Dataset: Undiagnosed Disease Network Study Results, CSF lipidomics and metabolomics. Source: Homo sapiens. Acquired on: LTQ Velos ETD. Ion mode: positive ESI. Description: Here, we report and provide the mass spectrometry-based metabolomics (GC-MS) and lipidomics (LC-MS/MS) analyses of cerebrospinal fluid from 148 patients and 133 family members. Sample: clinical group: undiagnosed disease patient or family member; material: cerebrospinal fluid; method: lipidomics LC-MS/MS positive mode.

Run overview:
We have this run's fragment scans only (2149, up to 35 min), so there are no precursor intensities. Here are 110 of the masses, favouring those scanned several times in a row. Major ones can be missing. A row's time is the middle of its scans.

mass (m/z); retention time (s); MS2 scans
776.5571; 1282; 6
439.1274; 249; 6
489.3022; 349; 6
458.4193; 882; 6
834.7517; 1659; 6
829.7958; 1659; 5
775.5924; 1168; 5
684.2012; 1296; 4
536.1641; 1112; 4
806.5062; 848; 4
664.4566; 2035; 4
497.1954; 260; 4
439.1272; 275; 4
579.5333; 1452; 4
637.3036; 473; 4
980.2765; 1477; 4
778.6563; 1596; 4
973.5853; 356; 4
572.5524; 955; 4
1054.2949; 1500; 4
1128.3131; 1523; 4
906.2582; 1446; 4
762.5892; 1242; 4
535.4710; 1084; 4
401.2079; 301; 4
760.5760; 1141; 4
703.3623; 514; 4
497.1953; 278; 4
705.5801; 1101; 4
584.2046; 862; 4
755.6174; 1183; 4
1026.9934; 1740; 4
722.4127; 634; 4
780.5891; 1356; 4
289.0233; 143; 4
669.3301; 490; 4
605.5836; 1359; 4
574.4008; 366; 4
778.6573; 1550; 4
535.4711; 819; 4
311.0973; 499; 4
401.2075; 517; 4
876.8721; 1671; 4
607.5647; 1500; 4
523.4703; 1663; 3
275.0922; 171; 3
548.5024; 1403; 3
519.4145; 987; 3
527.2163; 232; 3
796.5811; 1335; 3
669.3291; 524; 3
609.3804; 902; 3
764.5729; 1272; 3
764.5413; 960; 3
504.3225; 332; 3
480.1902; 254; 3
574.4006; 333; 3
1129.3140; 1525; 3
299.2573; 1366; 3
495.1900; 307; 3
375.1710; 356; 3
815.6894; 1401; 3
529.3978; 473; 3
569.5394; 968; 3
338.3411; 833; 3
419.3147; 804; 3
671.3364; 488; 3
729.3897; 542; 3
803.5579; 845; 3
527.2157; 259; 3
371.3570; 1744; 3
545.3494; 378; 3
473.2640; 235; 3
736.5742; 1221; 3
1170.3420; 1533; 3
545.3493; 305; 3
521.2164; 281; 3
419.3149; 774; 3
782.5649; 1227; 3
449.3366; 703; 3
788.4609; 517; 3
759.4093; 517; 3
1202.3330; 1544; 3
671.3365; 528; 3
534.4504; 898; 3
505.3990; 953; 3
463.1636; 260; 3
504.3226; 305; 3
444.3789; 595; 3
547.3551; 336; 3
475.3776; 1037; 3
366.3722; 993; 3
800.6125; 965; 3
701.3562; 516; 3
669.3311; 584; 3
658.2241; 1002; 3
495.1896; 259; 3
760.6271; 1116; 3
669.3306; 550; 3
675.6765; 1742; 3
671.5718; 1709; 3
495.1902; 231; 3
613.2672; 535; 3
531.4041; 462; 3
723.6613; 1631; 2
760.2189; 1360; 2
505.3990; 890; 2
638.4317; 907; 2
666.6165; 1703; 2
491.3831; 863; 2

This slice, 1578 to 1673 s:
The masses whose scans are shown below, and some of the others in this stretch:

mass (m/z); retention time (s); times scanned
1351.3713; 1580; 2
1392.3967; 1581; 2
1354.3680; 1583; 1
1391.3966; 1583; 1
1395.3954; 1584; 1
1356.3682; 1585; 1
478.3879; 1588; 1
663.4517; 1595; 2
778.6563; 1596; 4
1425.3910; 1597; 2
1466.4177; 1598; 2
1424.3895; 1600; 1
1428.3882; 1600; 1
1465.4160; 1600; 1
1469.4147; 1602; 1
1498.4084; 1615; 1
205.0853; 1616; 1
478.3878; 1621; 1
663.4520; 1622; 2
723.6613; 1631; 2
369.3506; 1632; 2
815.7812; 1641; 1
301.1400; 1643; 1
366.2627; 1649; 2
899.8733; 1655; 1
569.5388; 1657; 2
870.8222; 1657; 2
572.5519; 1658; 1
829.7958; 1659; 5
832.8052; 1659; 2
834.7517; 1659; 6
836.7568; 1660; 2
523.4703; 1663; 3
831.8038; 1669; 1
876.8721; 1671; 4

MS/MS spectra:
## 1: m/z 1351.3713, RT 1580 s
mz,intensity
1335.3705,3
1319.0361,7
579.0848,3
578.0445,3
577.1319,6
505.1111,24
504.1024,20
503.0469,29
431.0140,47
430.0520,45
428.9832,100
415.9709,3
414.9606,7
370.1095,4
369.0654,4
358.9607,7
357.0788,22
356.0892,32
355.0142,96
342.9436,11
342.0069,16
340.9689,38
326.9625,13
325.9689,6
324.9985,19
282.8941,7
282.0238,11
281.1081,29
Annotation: Reads as siloxane background ion. This scan alone may not settle the call. (p = 0.93)

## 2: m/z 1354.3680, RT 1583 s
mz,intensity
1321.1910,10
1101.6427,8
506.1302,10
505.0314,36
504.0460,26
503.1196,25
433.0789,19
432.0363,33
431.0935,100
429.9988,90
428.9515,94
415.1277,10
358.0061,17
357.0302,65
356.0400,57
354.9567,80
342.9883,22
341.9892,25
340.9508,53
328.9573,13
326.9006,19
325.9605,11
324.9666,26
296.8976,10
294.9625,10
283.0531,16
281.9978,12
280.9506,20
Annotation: Reads as siloxane background ion. This scan alone may not settle the call. (p = 0.93)

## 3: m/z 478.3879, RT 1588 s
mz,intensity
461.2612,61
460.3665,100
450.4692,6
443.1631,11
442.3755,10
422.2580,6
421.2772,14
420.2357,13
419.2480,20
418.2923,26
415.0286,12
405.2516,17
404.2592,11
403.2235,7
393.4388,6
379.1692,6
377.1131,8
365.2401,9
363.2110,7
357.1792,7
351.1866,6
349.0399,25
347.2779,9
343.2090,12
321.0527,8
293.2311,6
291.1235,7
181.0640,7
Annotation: Tentative composition C29H52NO4+. This scan alone may not settle the call. Much of the strong signal is not assigned to this ion.

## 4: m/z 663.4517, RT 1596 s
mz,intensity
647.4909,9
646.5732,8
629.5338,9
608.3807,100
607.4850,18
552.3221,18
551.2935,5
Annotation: Composition C42H64O4P+; not identified further. This scan alone may not settle the call. Much of the strong signal is not assigned to this ion.

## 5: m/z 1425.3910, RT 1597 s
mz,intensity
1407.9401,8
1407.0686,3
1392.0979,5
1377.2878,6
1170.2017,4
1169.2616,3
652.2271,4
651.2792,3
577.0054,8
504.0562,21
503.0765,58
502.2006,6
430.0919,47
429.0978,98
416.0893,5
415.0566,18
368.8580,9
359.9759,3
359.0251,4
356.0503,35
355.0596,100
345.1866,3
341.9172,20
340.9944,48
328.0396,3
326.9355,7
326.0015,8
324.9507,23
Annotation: Reads as siloxane background ion. This scan alone may not settle the call. (p = 0.93)

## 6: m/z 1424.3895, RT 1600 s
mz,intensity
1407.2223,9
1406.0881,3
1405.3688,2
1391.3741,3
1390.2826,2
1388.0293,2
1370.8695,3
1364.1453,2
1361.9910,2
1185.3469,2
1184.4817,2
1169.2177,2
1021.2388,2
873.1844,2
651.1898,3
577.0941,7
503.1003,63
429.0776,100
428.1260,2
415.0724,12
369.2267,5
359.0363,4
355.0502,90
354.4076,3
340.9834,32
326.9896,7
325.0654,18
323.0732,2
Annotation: Reads as siloxane background ion. This scan alone may not settle the call. (p = 0.93)

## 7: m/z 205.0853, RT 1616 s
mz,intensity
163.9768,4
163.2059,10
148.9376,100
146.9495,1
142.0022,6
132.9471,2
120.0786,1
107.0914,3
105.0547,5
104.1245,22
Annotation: Tentative composition C12H13O3+. This scan alone may not settle the call. Much of the strong signal is not assigned to this ion.

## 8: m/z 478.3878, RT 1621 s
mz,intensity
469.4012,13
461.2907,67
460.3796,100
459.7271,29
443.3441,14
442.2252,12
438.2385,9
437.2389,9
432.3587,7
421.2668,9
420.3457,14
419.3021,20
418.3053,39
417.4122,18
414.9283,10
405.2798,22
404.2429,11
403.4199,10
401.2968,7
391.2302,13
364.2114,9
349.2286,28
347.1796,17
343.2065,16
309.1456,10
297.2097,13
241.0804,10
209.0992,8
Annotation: Composition C29H52NO4+; not identified further. Much of the strong signal is not assigned to this ion.

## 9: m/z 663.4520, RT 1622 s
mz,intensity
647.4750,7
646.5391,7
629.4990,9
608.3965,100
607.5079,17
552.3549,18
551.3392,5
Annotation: [M+H]+ of C42H63O4P, probably Tris(2,4-di-tert-butylphenyl)phosphate, CC(C)(C)c1ccc(OP(=O)(Oc2ccc(C(C)(C)C)cc2C(C)(C)C)Oc2ccc(C(C)(C)C)cc2C(C)(C)C)c(C(C)(C)C)c1. (p = 0.77). Likely class: Organic phosphoric acids and derivatives. This scan alone may not settle the call.
Assigned peaks:
  608.3965 = C38H57O4P+•
Chance of each structure for C42H63O4P [M+H]+:
  Tris(2,4-di-tert-butylphenyl)phosphate, CC(C)(C)c1ccc(OP(=O)(Oc2ccc(C(C)(C)C)cc2C(C)(C)C)Oc2ccc(C(C)(C)C)cc2C(C)(C)C)c(C(C)(C)C)c1: 0.77
  none of these: 0.23

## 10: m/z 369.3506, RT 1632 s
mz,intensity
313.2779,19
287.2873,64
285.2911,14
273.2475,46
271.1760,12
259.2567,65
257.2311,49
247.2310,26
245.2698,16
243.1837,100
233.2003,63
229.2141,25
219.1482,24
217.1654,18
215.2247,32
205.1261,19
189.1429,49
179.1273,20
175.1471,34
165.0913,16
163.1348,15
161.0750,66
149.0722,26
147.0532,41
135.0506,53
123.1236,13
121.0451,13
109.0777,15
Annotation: Composition C27H45+; not identified further. This scan alone may not settle the call. Much of the strong signal is not assigned to this ion.

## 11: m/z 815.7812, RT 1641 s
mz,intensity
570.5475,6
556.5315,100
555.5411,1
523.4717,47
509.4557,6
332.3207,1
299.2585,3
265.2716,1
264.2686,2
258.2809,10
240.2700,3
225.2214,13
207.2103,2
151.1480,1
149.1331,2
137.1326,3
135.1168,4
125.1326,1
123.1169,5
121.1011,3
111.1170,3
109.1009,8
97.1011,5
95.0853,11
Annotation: Small ions: 123.1169 C9H15+, 109.1009 C8H13+, 95.0853 C7H11+.

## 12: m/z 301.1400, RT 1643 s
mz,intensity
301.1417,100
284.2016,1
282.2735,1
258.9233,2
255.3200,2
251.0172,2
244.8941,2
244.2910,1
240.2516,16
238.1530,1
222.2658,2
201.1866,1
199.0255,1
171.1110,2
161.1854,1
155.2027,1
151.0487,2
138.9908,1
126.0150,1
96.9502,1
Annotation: Tentative composition C16H22NaO4+. This scan alone may not settle the call.

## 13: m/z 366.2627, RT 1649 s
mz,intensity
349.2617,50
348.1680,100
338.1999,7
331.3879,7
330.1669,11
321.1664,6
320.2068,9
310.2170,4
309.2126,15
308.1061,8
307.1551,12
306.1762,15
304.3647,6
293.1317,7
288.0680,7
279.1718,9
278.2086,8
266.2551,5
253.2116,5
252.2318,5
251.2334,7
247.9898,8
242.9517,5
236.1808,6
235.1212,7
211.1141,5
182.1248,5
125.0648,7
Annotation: Tentative composition C21H36NO4+. Much of the strong signal is not assigned to this ion.

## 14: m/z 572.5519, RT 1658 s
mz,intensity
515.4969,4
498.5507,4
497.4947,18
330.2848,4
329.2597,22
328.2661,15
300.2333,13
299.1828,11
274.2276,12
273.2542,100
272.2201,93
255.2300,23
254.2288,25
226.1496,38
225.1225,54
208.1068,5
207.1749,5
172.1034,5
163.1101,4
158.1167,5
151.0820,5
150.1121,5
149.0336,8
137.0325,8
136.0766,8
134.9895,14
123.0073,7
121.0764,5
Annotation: Small ions: 150.1121 C6H16NO3+, 121.0764 C7H9N2+.

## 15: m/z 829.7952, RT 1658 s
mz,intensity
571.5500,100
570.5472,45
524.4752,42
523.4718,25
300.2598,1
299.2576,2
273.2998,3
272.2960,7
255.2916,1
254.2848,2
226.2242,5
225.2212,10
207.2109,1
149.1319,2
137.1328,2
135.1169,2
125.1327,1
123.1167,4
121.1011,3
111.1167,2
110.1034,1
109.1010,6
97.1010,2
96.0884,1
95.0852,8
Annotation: Small ions: 109.1010 C8H13+, 95.0852 C7H11+.

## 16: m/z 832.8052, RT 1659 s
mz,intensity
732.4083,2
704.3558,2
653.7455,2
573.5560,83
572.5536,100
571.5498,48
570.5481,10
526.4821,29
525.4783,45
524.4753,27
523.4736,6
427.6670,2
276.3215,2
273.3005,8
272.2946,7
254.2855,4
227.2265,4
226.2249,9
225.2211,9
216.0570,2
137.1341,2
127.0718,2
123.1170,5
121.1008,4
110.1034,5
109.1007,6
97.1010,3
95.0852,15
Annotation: Small ions: 123.1170 C9H15+, 109.1007 C8H13+, 95.0852 C7H11+.

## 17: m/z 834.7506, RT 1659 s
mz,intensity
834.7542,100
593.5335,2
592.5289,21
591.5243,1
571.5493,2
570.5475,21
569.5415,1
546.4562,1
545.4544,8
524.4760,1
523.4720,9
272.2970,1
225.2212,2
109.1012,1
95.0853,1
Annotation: Tentative composition C52H100NO6+. This scan alone may not settle the call. (p = 0.69).
Assigned peaks:
  834.7542 = C52H100NO6+ (precursor)
  592.5289 = C37H70NO4+
  570.5475 = C35H72NO4+
  523.4720 = C33H63O4+
  225.2212 = C15H29O+
  95.0853 = C7H11+

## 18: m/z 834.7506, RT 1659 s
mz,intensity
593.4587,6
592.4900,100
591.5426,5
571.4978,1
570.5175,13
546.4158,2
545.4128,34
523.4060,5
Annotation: Tentative composition C52H100NO6+. This scan alone may not settle the call.

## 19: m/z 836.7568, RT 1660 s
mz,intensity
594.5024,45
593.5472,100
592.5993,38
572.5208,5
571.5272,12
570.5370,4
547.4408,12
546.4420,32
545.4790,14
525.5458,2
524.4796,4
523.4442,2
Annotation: Tentative composition C52H100NO6+. The selected precursor is its M+2 isotope peak.

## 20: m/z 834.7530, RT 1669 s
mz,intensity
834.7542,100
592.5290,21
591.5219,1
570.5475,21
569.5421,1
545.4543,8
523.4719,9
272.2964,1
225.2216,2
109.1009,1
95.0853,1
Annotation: Tentative composition C52H100NO6+. This scan alone may not settle the call. (p = 0.74).
Assigned peaks:
  834.7542 = C52H100NO6+ (precursor)
  592.5290 = C37H70NO4+
  570.5475 = C35H72NO4+
  523.4719 = C33H63O4+
  225.2216 = C15H29O+
  95.0853 = C7H11+

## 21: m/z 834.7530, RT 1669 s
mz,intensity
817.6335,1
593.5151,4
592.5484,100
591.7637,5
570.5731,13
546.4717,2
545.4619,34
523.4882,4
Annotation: Tentative composition C52H100NO6+. This scan alone may not settle the call.

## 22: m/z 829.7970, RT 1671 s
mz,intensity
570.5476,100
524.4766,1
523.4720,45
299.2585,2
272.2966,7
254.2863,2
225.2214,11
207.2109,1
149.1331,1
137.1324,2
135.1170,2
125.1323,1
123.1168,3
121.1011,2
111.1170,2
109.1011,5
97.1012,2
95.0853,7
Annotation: Small ions: 109.1011 C8H13+, 95.0853 C7H11+.

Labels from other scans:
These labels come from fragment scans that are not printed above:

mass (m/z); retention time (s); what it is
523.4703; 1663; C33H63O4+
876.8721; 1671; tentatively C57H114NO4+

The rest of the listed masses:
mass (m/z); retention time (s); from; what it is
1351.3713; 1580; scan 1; probably a siloxane background ion
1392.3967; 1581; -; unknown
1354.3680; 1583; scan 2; probably a siloxane background ion
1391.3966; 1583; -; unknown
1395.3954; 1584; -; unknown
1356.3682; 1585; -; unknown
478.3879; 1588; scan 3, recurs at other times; tentatively C29H52NO4+ (the spectrum may be mixed) (perhaps background, or a peak's tail)
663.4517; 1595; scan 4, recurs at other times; probably C42H64O4P+ (the spectrum may be mixed) (perhaps background, or a peak's tail)
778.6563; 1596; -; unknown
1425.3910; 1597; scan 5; probably a siloxane background ion
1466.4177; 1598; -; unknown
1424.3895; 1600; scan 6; probably a siloxane background ion
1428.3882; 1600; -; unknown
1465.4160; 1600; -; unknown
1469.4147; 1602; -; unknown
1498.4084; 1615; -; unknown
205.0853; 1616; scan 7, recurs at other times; tentatively C12H13O3+ (the spectrum may be mixed) (perhaps background, or a peak's tail)
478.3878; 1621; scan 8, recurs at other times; probably C29H52NO4+ (the spectrum may be mixed) (perhaps background, or a peak's tail)
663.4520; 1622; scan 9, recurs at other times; likely Tris(2,4-di-tert-butylphenyl)phosphate, C42H63O4P [M+H]+, usually a lab contaminant (perhaps background, or a peak's tail)
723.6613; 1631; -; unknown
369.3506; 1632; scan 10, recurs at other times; probably C27H45+ (the spectrum may be mixed) (perhaps background, or a peak's tail)
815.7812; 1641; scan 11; unknown
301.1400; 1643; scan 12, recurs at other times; tentatively C16H22NaO4+ (perhaps background, or a peak's tail)
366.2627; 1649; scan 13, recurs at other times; tentatively C21H36NO4+ (the spectrum may be mixed) (perhaps background, or a peak's tail)
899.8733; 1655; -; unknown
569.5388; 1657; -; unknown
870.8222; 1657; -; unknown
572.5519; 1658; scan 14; unknown
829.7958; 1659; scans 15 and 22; unknown
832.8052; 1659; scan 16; unknown
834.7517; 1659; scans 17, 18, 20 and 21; tentatively C52H100NO6+
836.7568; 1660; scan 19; perhaps an isotope peak of C52H100NO6+
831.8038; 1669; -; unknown